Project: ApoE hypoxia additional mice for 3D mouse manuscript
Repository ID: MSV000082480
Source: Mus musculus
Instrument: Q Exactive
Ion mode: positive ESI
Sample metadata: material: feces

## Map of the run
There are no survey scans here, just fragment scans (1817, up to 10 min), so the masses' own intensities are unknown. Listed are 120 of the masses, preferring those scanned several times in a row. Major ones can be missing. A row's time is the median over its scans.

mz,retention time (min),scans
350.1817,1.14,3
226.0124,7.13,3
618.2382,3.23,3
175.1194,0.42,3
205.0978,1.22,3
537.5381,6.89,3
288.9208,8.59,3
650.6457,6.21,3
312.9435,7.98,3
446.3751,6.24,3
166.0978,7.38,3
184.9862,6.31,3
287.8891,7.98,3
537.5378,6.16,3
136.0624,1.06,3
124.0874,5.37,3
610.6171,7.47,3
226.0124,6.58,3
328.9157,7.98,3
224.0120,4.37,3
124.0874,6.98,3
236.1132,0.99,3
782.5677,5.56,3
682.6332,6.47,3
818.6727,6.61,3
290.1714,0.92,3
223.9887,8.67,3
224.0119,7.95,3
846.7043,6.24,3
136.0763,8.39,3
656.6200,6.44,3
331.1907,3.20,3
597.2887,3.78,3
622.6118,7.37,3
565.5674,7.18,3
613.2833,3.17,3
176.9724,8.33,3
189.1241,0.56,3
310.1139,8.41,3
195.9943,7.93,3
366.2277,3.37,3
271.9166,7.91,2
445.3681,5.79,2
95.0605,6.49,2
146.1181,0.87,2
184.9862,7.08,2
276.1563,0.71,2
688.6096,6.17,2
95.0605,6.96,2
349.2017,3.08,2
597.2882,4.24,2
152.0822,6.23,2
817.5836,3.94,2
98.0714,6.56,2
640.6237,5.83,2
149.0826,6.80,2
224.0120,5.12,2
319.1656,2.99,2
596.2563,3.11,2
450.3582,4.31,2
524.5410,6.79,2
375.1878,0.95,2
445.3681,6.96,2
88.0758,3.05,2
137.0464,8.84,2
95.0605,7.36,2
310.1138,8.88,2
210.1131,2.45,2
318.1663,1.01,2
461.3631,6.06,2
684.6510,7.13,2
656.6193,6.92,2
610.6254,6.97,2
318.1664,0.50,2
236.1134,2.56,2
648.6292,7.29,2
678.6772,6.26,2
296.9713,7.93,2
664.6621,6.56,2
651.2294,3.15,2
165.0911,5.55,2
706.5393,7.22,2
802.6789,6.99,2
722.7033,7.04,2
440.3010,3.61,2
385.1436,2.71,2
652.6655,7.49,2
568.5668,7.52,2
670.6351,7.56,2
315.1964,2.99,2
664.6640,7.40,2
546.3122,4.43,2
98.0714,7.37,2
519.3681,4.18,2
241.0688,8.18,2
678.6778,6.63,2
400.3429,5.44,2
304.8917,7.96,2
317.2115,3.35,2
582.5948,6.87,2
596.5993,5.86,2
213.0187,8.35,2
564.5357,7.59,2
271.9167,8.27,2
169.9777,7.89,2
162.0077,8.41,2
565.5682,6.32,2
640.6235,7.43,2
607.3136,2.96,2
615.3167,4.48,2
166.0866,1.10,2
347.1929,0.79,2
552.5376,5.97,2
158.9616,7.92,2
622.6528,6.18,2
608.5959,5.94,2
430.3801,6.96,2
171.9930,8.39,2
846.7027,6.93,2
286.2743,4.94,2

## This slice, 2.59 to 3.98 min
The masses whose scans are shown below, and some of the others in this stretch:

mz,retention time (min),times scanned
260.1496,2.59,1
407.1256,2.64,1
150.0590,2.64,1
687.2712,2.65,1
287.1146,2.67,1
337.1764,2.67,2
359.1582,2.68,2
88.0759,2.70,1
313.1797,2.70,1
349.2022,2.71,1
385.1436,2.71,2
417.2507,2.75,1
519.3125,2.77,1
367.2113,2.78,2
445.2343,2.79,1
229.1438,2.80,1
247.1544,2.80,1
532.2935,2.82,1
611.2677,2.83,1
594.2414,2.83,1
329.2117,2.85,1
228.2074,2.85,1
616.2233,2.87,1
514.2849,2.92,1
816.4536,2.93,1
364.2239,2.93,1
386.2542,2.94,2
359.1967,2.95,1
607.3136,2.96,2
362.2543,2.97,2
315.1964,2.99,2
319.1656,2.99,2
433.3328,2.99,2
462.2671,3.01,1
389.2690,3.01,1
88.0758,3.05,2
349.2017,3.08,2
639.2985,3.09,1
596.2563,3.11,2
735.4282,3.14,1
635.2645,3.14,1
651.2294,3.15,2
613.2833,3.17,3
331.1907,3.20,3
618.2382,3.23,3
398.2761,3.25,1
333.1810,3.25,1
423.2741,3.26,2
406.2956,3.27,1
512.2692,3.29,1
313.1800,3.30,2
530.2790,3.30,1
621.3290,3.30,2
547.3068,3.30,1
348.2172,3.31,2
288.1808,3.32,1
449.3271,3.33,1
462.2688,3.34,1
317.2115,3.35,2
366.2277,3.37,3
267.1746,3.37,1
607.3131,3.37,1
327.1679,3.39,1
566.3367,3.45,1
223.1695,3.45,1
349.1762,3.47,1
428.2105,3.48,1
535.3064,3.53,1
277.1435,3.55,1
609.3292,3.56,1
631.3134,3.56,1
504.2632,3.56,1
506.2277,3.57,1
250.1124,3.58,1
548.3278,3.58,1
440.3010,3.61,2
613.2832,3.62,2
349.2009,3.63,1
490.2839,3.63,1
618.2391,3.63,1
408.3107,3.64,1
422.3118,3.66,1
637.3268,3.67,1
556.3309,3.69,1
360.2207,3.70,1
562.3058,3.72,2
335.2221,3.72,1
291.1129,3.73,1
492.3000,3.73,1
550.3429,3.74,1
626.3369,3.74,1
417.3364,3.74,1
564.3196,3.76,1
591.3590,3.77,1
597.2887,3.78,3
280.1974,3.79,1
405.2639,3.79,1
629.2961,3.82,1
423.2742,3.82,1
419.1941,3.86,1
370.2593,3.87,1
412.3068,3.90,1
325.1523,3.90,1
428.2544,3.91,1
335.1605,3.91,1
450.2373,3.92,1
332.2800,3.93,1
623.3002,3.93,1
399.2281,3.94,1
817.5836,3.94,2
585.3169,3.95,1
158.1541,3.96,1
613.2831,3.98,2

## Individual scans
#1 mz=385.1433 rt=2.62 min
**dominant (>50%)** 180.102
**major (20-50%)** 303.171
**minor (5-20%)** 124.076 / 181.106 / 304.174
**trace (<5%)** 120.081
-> Tentative formulas, best first: C17H25N2O6S+ 0.37. By mass alone: 124.076 C7H10NO+.

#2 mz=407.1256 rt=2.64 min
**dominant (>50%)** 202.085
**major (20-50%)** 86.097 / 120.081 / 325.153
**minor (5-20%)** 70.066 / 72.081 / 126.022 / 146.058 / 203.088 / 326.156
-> By mass alone: 120.081 C8H10N+, 86.097 C5H12N+, 72.081 C4H10N+, 70.066 C4H8N+. Possible markers: 120.081 (phenylalanine immonium).

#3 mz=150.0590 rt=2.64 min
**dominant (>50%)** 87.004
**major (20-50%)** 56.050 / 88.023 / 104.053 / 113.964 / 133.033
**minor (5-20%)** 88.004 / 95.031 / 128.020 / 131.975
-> The ion is C5H12NO2S+. Some main peaks are unassigned, so the spectrum may be mixed.

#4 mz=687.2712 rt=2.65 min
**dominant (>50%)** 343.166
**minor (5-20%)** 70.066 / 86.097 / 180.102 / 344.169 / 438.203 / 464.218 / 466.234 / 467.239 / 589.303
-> By mass alone: 86.097 C5H12N+, 70.066 C4H8N+. Possible markers: 86.097 (leucine or isoleucine immonium).

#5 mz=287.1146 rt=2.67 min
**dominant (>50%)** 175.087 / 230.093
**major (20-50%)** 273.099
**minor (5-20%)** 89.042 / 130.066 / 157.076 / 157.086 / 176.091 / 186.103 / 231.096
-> Tentative composition C14H15N4O3+. (p = 0.88).
Fragment ions: 130.066 C9H8N+ | 157.076 C10H9N2+ | 175.087 C10H11N2O+ | 186.103 C11H12N3+ | 230.093 C12H12N3O2+ (loss of C2H3NO) | 273.099 C13H13N4O3+ (loss of CH2)

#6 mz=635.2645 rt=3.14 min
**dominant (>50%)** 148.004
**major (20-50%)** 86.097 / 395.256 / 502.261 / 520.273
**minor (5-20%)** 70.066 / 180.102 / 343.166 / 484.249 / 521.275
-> The ion is C26H48N2NaO10S2+. Another ion of the same compound would help confirm this. (p = 0.92).
Fragment ions: 70.066 C4H8N+ | 86.097 C5H12N+ | 148.004 C2H7NNaO3S+ | 180.102 C10H14NO2+ | 502.261 C25H42O8S+• | 520.273 C25H44O9S+•

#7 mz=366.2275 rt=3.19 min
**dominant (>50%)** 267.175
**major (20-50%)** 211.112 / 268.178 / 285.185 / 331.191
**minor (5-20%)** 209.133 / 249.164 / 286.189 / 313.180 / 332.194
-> C20H32NO5+; most likely C20H28O5 as [M+NH4]+. No structure assigned. (p = 0.95). Likely class: Prenol lipids.
Fragment ions: 249.164 C19H21+ | 267.175 C19H23O+ | 285.185 C19H25O2+ | 313.180 C20H25O3+ (loss of 2 H2O + NH3) | 331.191 C20H27O4+ (loss of H2O + NH3)

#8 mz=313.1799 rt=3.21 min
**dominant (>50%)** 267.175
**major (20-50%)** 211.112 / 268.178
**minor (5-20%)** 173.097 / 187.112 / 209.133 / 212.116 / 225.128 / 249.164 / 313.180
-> Comes out with scan 7, and together they fit one molecule, C20H28O5, as [M+NH4]+ there and [M+H-2H2O]+ here. The ion is then C20H25O3+.
Fragment ions: 173.097 C12H13O+ | 187.112 C13H15O+ | 209.133 C16H17+ | 211.112 C15H15O+ | 225.128 C16H17O+ (loss of C4H8O2) | 249.164 C19H21+ (loss of CH2O2 + H2O) | 267.175 C19H23O+ (loss of CH2O2) | 313.180 C20H25O3+ precursor

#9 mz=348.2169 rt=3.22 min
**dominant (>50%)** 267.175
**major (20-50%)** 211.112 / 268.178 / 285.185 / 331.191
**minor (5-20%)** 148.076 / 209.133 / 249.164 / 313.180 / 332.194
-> C20H30NO4+; most likely C20H26O4 as [M+NH4]+. No structure assigned. (p = 0.96).
Ranked candidates for C20H26O4 [M+NH4]+: C=C(CO)c1ccc2c(c1)C(O)CC1C(C)(C(=O)O)CCCC21C 0.07 | 15-Hydroxy-7-oxodehydroabietic acid, CC(C)(O)c1ccc2c(c1)C(=O)CC1C(C)(C(=O)O)CCCC21C 0.03 | none of these 0.90
Fragment ions: 249.164 C19H21+ | 267.175 C19H23O+ | 285.185 C19H25O2+ (loss of CH5NO2) | 313.180 C20H25O3+ (loss of H2O + NH3) | 331.191 C20H27O4+ (loss of NH3)

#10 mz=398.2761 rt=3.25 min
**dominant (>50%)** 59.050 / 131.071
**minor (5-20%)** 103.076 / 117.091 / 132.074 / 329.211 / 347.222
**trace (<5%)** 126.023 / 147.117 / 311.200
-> C18H40NO8+; most likely C18H36O8 as [M+NH4]+. No structure assigned. (p = 0.96).
Ranked candidates for C18H36O8 [M+NH4]+: CC(O)COC(C)COC(C)COC(C)COC(C)COC(C)C(=O)O (in silico) 0.20 | CC(O)COC(C)COC(C)COC(C)C(=O)OC(C)COC(C)CO 0.03 | none of these 0.77
Fragment ions: 59.050 C3H7O+ | 103.076 C5H11O2+ | 117.091 C6H13O2+ | 131.071 C6H11O3+

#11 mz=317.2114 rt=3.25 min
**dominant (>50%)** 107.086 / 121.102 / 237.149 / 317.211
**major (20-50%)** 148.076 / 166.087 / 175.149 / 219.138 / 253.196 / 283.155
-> The ion is C20H29O3+. (p = 0.99).
Fragment ions: 107.086 C8H11+ | 121.102 C9H13+ | 175.149 C13H19+ | 219.138 C14H19O2+ (loss of C6H10O) | 237.149 C14H21O3+ (loss of C6H8) | 253.196 C19H25+ (loss of CH2O2 + H2O) | 317.211 C20H29O3+ precursor

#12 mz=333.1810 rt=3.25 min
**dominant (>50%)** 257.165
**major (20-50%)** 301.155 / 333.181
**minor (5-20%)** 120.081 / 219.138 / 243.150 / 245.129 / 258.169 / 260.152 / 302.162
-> C18H25N2O4+; most likely C18H24N2O4 as [M+H]+. No structure assigned. (p = 0.95).
Fragment ions: 120.081 C8H10N+ | 219.138 C14H19O2+ | 243.150 C15H19N2O+ (loss of C3H6O3) | 245.129 C14H17N2O2+ (loss of C4H8O2) | 257.165 C16H21N2O+ (loss of C2H4O3) | 301.155 C17H21N2O3+ (loss of CH4O) | 333.181 C18H25N2O4+ precursor

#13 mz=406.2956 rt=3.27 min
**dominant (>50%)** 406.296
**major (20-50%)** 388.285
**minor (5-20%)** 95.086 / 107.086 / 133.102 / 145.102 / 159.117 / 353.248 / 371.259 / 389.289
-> The ion is C24H40NO4+. (p = 0.97). Likely class: Steroids and steroid derivatives.
Fragment ions: 95.086 C7H11+ | 107.086 C8H11+ | 133.102 C10H13+ | 145.102 C11H13+ | 159.117 C12H15+ | 353.248 C24H33O2+ (loss of 2 H2O + NH3) | 371.259 C24H35O3+ (loss of H2O + NH3) | 388.285 C24H38NO3+ (loss of H2O) | 406.296 C24H40NO4+ precursor

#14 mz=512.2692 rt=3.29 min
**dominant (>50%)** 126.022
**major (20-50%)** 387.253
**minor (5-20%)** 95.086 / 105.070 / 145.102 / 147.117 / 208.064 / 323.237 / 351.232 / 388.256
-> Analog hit: taurohyocholic acid | CC(CCC(=O)NCCS(=O)(=O)O)C1CCC2C3C(O)C(O)C4CC(O)CCC4(C)C3CCC12C | [M+H-2H2O]+ | delta +31.9898 | +O2. (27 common, 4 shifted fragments) That gives C26H42NO7S+. Reads as two more oxygens. The link is tentative.
Fragment ions: 95.086 C7H11+ | 105.070 C8H9+ | 126.022 C2H8NO3S+ | 145.102 C11H13+ | 147.117 C11H15+ | 208.064 C7H14NO4S+ | 351.232 C24H31O2+ | 387.253 C24H35O4+

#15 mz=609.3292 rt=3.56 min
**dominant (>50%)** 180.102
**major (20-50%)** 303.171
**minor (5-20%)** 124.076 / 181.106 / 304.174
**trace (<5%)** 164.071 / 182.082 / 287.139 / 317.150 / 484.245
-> C33H45N4O7+; most likely C33H44N4O7 as [M+H]+. No structure assigned. (p = 0.87). Likely class: Tetrapyrroles and derivatives.
Fragment ions: 124.076 C7H10NO+ | 164.071 C9H10NO2+ | 180.102 C10H14NO2+ | 303.171 C17H23N2O3+

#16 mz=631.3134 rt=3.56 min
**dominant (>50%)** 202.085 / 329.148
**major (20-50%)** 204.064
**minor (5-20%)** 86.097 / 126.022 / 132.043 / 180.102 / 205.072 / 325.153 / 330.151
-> Comes out with scan 15, and the two masses fit one molecule, C33H44N4O7, as [M+H]+ there and [M+Na]+ here. That would make the ion C33H44N4NaO7+.
Ranked candidates for C33H44N4O7 [M+Na]+: CCC1=C(C)C(Cc2[nH]c(Cc3[nH]c(CC4NC(=O)C(C)=C4CCO)c(C)c3CCC(=O)O)c(CCC(=O)O)c2C)NC1=O 0.25 | none of these 0.75
Fragment ions: 86.097 C5H12N+ | 132.043 C6H7NNaO+ | 180.102 C10H14NO2+ | 202.085 C10H13NNaO2+ | 204.064 C9H11NNaO3+ | 325.153 C17H22N2NaO3+

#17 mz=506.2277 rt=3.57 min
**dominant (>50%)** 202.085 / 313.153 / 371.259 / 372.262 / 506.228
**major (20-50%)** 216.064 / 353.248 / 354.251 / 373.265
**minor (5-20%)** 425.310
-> C26H33N3NaO6+; most likely C26H33N3O6 as [M+Na]+. No structure assigned. (p = 0.86).
Fragment ions: 202.085 C10H13NNaO2+ | 216.064 C10H11NNaO3+ | 313.153 C16H22N2NaO3+ | 353.248 C24H33O2+ | 506.228 C26H33N3NaO6+ precursor

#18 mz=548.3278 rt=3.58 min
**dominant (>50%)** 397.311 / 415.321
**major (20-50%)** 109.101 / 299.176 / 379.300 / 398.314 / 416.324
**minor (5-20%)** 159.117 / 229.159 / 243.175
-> Tentative composition C27H50NO8S+.

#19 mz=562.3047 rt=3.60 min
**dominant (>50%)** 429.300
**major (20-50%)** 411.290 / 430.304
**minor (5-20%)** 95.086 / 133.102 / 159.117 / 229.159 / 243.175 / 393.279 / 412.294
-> C27H48NO9S+; most likely C27H44O9S as [M+NH4]+. No structure assigned.

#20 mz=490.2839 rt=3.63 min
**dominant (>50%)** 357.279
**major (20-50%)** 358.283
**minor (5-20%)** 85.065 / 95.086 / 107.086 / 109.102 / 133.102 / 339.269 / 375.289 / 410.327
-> C24H44NO7S+; most likely C24H40O7S as [M+NH4]+. No structure assigned.

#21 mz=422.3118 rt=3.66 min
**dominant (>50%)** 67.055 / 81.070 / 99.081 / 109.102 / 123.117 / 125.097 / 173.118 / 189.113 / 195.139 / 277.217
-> Probably MG 18:1;O3, C21H40O7, as [M+NH4]+. (p = 0.83).
Fragment ions: 67.055 C5H7+ | 81.070 C6H9+ | 99.081 C6H11O+ | 109.102 C8H13+ | 123.117 C9H15+ | 125.097 C8H13O+ | 173.118 C9H17O3+ | 189.113 C9H17O4+ | 195.139 C12H19O2+ | 277.217 C18H29O2+

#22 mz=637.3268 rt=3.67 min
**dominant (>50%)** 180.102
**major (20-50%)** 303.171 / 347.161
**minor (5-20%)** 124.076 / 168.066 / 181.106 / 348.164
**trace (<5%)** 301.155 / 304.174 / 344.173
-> Tentative formulas, best first: C31H49N4O8S+ 0.11. By mass alone: 168.066 C8H10NO3+, 124.076 C7H10NO+.

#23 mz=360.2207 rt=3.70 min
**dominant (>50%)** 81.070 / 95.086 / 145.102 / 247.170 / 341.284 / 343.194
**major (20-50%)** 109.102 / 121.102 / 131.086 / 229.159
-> Tentative composition C18H34NO4S+. (p = 0.76).
Fragment ions: 81.070 C6H9+ | 95.086 C7H11+ | 109.102 C8H13+ | 121.102 C9H13+ | 131.086 C10H11+ | 145.102 C11H13+ | 229.159 C16H21O+ | 247.170 C16H23O2+ | 343.194 C18H31O4S+ (loss of NH3)

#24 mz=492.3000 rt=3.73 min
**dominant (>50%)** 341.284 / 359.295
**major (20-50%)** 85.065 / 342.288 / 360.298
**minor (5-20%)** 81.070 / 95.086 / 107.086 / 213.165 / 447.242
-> C24H46NO7S+; most likely C24H42O7S as [M+NH4]+. No structure assigned.

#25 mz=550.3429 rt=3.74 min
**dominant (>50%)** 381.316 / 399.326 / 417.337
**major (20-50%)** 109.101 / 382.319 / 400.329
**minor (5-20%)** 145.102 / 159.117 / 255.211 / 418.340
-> C27H52NO8S+; most likely C27H48O8S as [M+NH4]+. No structure assigned.

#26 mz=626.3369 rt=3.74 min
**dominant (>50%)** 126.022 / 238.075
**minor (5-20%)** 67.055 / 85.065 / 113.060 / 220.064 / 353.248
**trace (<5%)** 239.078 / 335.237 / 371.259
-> By mass alone: 113.060 C6H9O2+, 85.065 C5H9O+, 67.055 C5H7+.

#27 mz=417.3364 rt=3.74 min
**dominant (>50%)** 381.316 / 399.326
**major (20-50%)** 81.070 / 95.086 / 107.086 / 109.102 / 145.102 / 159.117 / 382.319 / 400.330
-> C27H45O3+; most likely C27H48O5 as [M+H-2H2O]+. No structure assigned. (p = 0.89). Likely class: Steroids and steroid derivatives.
Ranked candidates for C27H48O5 [M+H-2H2O]+: CC(CO)CC(O)CC(C)C1CCC2C3C(O)CC4CC(O)CCC4(C)C3CC(O)C12C 0.06 | Latimerol, CC(CCCC(CO)CO)C1CCC2C3C(O)CC4CC(O)CCC4(C)C3CC(O)C12C 0.05 | 5beta-Bufol, CC(CCCC(C)(O)CO)C1CCC2C3C(O)CC4CC(O)CCC4(C)C3CC(O)C12C 0.04 | none of these 0.85
Fragment ions: 81.070 C6H9+ | 95.086 C7H11+ | 107.086 C8H11+ | 109.102 C8H13+ | 145.102 C11H13+ | 159.117 C12H15+ | 381.316 C27H41O+ (loss of 2 H2O) | 399.326 C27H43O2+ (loss of H2O)

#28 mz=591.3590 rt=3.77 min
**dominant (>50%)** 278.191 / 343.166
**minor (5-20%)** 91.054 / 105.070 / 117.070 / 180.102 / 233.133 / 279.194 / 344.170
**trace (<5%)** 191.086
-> By mass alone: 117.070 C9H9+, 105.070 C8H9+, 91.054 C7H7+.

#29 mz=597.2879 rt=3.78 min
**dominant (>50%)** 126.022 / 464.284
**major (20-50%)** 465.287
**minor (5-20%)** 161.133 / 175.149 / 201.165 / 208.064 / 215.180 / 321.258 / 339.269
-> The ion is C26H49N2O9S2+.

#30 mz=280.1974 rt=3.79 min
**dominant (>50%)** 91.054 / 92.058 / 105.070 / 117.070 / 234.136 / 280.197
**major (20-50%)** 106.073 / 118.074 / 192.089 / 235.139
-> Tentative composition C20H24N+. The selected precursor is its M+2 isotope peak.

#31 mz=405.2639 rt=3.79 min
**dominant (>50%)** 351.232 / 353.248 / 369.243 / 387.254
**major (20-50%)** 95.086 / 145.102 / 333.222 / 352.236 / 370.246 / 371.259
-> C24H37O5+; most likely C24H36O5 as [M+H]+. No structure assigned. (p = 0.81). Likely class: Steroids and steroid derivatives.
Ranked candidates for C24H36O5 [M+H]+: 12alpha-hydroxy-3,7-diketocholanic acid, CC(CCC(=O)O)C1CCC2C3C(=O)CC4CC(=O)CCC4(C)C3CC(O)C12C 0.15 | 3alpha,12alpha-Dihydroxy-6-oxo-5beta-chol-7-en-24-oic Acid, CC(CCC(=O)O)C1CCC2C3=CC(=O)C4CC(O)CCC4(C)C3CC(O)C21C 0.09 | 6,7-diketolithocholic acid, CC(CCC(=O)O)C1CCC2C3C(=O)C(=O)C4CC(O)CCC4(C)C3CCC12C 0.04 | 3alpha-Hydroxy-1,7-dioxo-5beta-cholan-24-oic Acid, CC(CCC(=O)O)C1CCC2C3C(=O)CC4CC(O)CC(=O)C4(C)C3CCC12C 0.04 | 2beta,3beta-Dihydroxy-6-oxo-5alpha-chol-7-en-24-oic acid, CC(CCC(=O)O)C1CCC2C3=CC(=O)C4CC(O)C(O)CC4(C)C3CCC21C 0.03 | none of these 0.65
Fragment ions: 95.086 C7H11+ | 145.102 C11H13+ | 333.222 C24H29O+ | 351.232 C24H31O2+ (loss of 3 H2O) | 369.243 C24H33O3+ (loss of 2 H2O) | 387.254 C24H35O4+ (loss of H2O)

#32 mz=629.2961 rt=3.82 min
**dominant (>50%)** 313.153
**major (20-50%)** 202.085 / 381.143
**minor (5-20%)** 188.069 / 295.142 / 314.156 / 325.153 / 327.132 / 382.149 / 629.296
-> C33H42N4NaO7+; most likely C33H42N4O7 as [M+Na]+. No structure assigned. (p = 0.83). Likely class: Tetrapyrroles and derivatives.
Fragment ions: 188.069 C9H11NNaO2+ | 202.085 C10H13NNaO2+ | 295.142 C16H20N2NaO2+ | 313.153 C16H22N2NaO3+ | 629.296 C33H42N4NaO7+ precursor

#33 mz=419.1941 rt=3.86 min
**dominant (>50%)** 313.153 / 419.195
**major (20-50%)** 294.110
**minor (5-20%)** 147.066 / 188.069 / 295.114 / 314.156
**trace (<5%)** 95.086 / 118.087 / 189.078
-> Tentative composition C23H28N2NaO4+. (p = 0.64).
Fragment ions: 118.087 C5H12NO2+ | 147.066 C6H11O4+ | 188.069 C9H11NNaO2+ | 294.110 C16H17NNaO3+ | 313.153 C16H22N2NaO3+ | 419.195 C23H28N2NaO4+ precursor

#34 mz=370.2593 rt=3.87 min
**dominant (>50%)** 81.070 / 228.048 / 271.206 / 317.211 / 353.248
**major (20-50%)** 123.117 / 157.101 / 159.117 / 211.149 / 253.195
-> C20H36NO5+; most likely C20H32O5 as [M+NH4]+. No structure assigned. (p = 0.92).
Fragment ions: 81.070 C6H9+ | 123.117 C9H15+ | 157.101 C12H13+ | 159.117 C12H15+ | 253.195 C19H25+ | 271.206 C19H27O+ | 317.211 C20H29O3+ (loss of 2 H2O + NH3)

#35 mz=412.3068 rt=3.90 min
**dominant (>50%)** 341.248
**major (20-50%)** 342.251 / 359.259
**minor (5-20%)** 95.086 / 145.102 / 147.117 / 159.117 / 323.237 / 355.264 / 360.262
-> [M+NH4]+ of C23H38O5; a weak lead is Norcholic acid, CC(CC(=O)O)C1CCC2C3C(O)CC4CC(O)CCC4(C)C3CC(O)C12C or something close to it. (p = 0.69). Likely class: Steroids and steroid derivatives. A better scan would help confirm this.
Ranked candidates for C23H38O5 [M+NH4]+: Norcholic acid, CC(CC(=O)O)C1CCC2C3C(O)CC4CC(O)CCC4(C)C3CC(O)C12C 0.11 | CC(CCC(=O)O)C1CCC2C1C(O)CC1C2C(O)CC2CC(O)CCC21C 0.05 | Noravicholic acid, CC(CC(=O)O)C1C(O)CC2C3C(O)CC4CC(O)CCC4(C)C3CCC21C 0.03 | CC(CCC(=O)O)C1CCC2C3C(O)CC4CC(O)CCC4C3CC(O)C12C 0.03 | CC12CCC(O)CC1CC(O)C1C2CC(O)C2(C)C(CCCC(=O)O)CCC12 0.03 | none of these 0.75
Fragment ions: 95.086 C7H11+ | 145.102 C11H13+ | 147.117 C11H15+ | 159.117 C12H15+ | 323.237 C23H31O+ | 341.248 C23H33O2+ | 359.259 C23H35O3+ (loss of 2 H2O + NH3)

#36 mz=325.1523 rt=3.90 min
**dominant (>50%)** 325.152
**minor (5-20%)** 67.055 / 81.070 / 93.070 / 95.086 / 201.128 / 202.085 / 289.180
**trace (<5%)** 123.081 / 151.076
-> C17H22N2NaO3+; most likely C17H22N2O3 as [M+Na]+. No structure assigned. Another ion of the same compound would help confirm this. (p = 0.90).
Fragment ions: 67.055 C5H7+ | 81.070 C6H9+ | 93.070 C7H9+ | 95.086 C7H11+ | 123.081 C8H11O+ | 151.076 C9H11O2+ | 201.128 C14H17O+ | 202.085 C10H13NNaO2+ | 325.152 C17H22N2NaO3+ precursor

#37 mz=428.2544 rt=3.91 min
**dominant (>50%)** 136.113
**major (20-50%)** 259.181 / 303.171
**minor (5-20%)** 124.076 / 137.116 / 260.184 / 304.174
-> Tentative formulas, best first: C24H34N3O4+ 0.54. The first would be C24H33N3O4 as [M+H]+. Assuming C24H34N3O4+: fragment formulas: 303.171 C17H23N2O3+, 259.181 C16H23N2O+, 136.113 C9H14N+, 124.076 C7H10NO+.

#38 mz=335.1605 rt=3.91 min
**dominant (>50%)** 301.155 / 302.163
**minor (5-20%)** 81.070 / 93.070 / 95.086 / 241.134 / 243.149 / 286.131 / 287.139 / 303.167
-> Tentative composition C17H23N2O5+. This spectrum alone may not be enough to confirm it.

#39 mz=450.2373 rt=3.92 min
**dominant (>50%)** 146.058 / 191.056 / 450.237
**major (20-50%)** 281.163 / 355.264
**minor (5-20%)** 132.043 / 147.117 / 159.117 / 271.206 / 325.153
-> Tentative formulas, best first: C24H33N3NaO4+ 0.11. By mass alone: 159.117 C12H15+, 147.117 C11H15+.

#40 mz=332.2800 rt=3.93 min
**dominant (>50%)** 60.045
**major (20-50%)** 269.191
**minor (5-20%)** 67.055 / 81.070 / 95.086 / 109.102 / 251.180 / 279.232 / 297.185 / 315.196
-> C18H38NO4+; most likely C18H37NO4 as [M+H]+. No structure assigned. (p = 0.87).
Fragment ions: 60.045 C2H6NO+ | 67.055 C5H7+ | 81.070 C6H9+ | 95.086 C7H11+ | 109.102 C8H13+ | 279.232 C18H31O2+ (loss of 2 H2O + NH3)

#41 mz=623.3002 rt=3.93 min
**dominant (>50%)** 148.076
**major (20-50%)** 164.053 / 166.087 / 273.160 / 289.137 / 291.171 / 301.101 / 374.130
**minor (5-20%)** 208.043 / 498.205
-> Tentative formulas, best first: C31H47N2O9S+ 0.08.

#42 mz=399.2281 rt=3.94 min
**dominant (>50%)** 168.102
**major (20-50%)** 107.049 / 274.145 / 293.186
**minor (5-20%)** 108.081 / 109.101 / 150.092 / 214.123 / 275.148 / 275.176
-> C23H31N2O4+; most likely C23H30N2O4 as [M+H]+. No structure assigned. (p = 0.81).
Fragment ions: 107.049 C7H7O+ | 108.081 C7H10N+ | 109.101 C8H13+ | 150.092 C9H12NO+ | 168.102 C9H14NO2+ | 214.123 C14H16NO+ | 274.145 C16H20NO3+ | 275.176 C16H23N2O2+ | 293.186 C16H25N2O3+

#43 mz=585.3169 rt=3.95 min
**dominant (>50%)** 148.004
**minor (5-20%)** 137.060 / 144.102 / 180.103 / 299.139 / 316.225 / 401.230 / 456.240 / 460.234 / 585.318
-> Tentative composition C27H50N2NaO8S+. (p = 0.65).
Ranked candidates for C27H50N2O8S [M+Na]+: C[N+](C)(C)CC(CC(=O)[O-])OC(=O)CCCCCCCC=CCCCCCCCC(=O)NCCS(=O)(=O)O (in silico) 0.15 | none of these 0.85
Fragment ions: 137.060 C8H9O2+ | 144.102 C7H14NO2+ | 148.004 C2H7NNaO3S+ | 180.103 C10H14NO2+ | 299.139 C17H19N2O3+ | 316.225 C18H31NNaO2+ | 456.240 C21H39NNaO6S+ | 460.234 C20H39NNaO7S+ | 585.318 C27H50N2NaO8S+ precursor

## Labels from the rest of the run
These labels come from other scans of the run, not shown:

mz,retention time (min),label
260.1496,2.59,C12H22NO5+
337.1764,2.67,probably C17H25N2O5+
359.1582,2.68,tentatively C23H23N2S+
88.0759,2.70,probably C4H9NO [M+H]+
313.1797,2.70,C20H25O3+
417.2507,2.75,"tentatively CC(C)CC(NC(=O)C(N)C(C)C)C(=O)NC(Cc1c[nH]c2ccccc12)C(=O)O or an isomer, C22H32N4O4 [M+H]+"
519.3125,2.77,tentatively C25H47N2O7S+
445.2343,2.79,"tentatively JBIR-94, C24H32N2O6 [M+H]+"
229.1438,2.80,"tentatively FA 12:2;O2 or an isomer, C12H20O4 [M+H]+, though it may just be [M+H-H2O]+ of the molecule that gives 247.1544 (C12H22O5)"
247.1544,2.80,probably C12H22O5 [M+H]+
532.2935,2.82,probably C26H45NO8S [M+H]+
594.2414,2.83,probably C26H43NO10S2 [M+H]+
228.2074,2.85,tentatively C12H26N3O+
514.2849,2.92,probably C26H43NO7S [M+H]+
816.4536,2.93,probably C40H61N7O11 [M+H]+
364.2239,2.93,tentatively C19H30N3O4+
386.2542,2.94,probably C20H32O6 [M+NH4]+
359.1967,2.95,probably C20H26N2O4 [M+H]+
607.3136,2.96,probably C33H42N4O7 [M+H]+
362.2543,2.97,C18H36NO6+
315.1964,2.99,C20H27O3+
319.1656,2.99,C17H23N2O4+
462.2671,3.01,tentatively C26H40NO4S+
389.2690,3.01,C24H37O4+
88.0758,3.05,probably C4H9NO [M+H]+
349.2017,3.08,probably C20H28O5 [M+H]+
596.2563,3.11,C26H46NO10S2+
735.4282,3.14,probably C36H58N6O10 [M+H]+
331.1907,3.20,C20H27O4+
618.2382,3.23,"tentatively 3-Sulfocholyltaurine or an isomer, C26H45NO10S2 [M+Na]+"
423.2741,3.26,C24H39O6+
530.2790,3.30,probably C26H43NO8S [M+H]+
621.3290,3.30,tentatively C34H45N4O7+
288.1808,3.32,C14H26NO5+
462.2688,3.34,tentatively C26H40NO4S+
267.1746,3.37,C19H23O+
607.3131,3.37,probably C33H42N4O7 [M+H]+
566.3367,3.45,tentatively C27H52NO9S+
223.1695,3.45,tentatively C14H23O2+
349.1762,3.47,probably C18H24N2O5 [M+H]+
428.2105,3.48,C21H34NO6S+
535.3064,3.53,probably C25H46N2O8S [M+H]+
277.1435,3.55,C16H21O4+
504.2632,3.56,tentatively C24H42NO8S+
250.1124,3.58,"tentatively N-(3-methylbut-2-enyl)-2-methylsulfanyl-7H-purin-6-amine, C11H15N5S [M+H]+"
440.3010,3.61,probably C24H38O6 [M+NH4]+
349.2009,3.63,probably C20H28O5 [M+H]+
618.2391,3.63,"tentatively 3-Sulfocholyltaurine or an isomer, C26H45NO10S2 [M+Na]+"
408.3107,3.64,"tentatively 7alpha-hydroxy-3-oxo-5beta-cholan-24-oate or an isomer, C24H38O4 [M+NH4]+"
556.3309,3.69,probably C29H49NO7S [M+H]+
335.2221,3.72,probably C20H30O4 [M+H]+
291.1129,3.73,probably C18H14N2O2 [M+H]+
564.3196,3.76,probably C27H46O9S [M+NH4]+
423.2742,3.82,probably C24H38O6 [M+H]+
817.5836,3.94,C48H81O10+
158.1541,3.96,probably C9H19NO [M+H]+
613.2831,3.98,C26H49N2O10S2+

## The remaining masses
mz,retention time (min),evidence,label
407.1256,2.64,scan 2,unlabelled
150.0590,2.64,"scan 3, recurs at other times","probably C5H12NO2S+ (the spectrum may be mixed) (perhaps background, or a peak's tail)"
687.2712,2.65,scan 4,unlabelled
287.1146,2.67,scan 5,tentatively C14H15N4O3+
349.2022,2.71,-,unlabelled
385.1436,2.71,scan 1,unlabelled
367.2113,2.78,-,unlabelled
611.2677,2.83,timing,probably [M+NH4]+ of the molecule that gives 594.2414 (C26H43NO10S2)
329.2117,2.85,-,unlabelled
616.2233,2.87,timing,probably [M+Na]+ of the molecule that gives 594.2414 (C26H43NO10S2)
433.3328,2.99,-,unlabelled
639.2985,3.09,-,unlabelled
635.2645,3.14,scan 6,probably C26H48N2NaO10S2+
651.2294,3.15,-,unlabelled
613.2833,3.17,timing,probably [M+NH4]+ of the molecule that gives 618.2382 (tentatively 3-Sulfocholyltaurine or an isomer)
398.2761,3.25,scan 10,probably C18H36O8 [M+NH4]+
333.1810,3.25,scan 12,probably C18H24N2O4 [M+H]+
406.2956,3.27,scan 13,C24H40NO4+
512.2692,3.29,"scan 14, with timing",probably [M+H-H2O]+ of the molecule that gives 530.2790 (C26H43NO8S)
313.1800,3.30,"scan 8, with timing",probably [M+H-2H2O]+ of the molecule that gives 366.2277 (C20H28O5)
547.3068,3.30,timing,probably [M+NH4]+ of the molecule that gives 530.2790 (C26H43NO8S)
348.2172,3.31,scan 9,probably C20H26O4 [M+NH4]+
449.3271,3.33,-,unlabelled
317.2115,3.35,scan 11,C20H29O3+
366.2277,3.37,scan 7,probably C20H28O5 [M+NH4]+
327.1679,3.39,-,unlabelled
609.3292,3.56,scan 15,probably C33H44N4O7 [M+H]+
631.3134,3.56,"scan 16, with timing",probably [M+Na]+ of the molecule that gives 609.3292 (C33H44N4O7)
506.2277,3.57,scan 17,probably C26H33N3O6 [M+Na]+
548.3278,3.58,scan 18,tentatively C27H50NO8S+
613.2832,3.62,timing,probably [M+NH4]+ of the molecule that gives 618.2391 (tentatively 3-Sulfocholyltaurine or an isomer)
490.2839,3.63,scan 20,probably C24H40O7S [M+NH4]+
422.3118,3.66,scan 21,"likely MG 18:1;O3, C21H40O7 [M+NH4]+"
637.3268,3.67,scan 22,unlabelled
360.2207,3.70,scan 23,tentatively C18H34NO4S+
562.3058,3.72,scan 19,probably C27H44O9S [M+NH4]+
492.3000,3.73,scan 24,probably C24H42O7S [M+NH4]+
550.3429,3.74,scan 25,probably C27H48O8S [M+NH4]+
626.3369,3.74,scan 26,unlabelled
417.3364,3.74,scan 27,probably C27H48O5 [M+H-2H2O]+
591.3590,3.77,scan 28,unlabelled
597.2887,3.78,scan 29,probably C26H49N2O9S2+
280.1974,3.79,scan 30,perhaps an isotope peak of C20H24N+
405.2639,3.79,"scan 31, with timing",probably [M+H-H2O]+ of the molecule that gives 423.2742 (C24H38O6)
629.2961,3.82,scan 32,probably C33H42N4O7 [M+Na]+
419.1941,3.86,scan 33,tentatively C23H28N2NaO4+
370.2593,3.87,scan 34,probably C20H32O5 [M+NH4]+
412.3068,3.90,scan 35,"tentatively Norcholic acid or an isomer, C23H38O5 [M+NH4]+"
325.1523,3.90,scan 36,probably C17H22N2O3 [M+Na]+
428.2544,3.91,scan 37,unlabelled
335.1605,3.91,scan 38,tentatively C17H23N2O5+
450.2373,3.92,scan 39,unlabelled
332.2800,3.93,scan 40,probably C18H37NO4 [M+H]+
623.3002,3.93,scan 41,unlabelled
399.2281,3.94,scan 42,probably C23H30N2O4 [M+H]+
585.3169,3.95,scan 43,tentatively C27H50N2NaO8S+

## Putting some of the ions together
- At 2.83 min, 3 masses probably come from one molecule, C26H43NO10S2: 594.2414 [M+H]+, 616.2233 [M+Na]+ and 611.2677 [M+NH4]+.
- At 3.23 min, 2 masses probably come from one molecule, tentatively 3-Sulfocholyltaurine or an isomer (C26H45NO10S2): 618.2382 [M+Na]+ and 613.2833 [M+NH4]+.
- At 3.30 min, 3 masses probably come from one molecule, C26H43NO8S: 530.2790 [M+H]+, 547.3068 [M+NH4]+ and 512.2692 [M+H-H2O]+.
- At 3.37 min, 2 masses probably come from one molecule, C20H28O5: 366.2277 [M+NH4]+ and 313.1800 [M+H-2H2O]+.
- At 3.56 min, 2 masses probably come from one molecule, C33H44N4O7: 609.3292 [M+H]+ and 631.3134 [M+Na]+.
- At 3.63 min, 2 masses probably come from one molecule, tentatively 3-Sulfocholyltaurine or an isomer (C26H45NO10S2): 618.2391 [M+Na]+ and 613.2832 [M+NH4]+.
- At 3.82 min, 2 masses probably come from one molecule, C24H38O6: 423.2742 [M+H]+ and 405.2639 [M+H-H2O]+.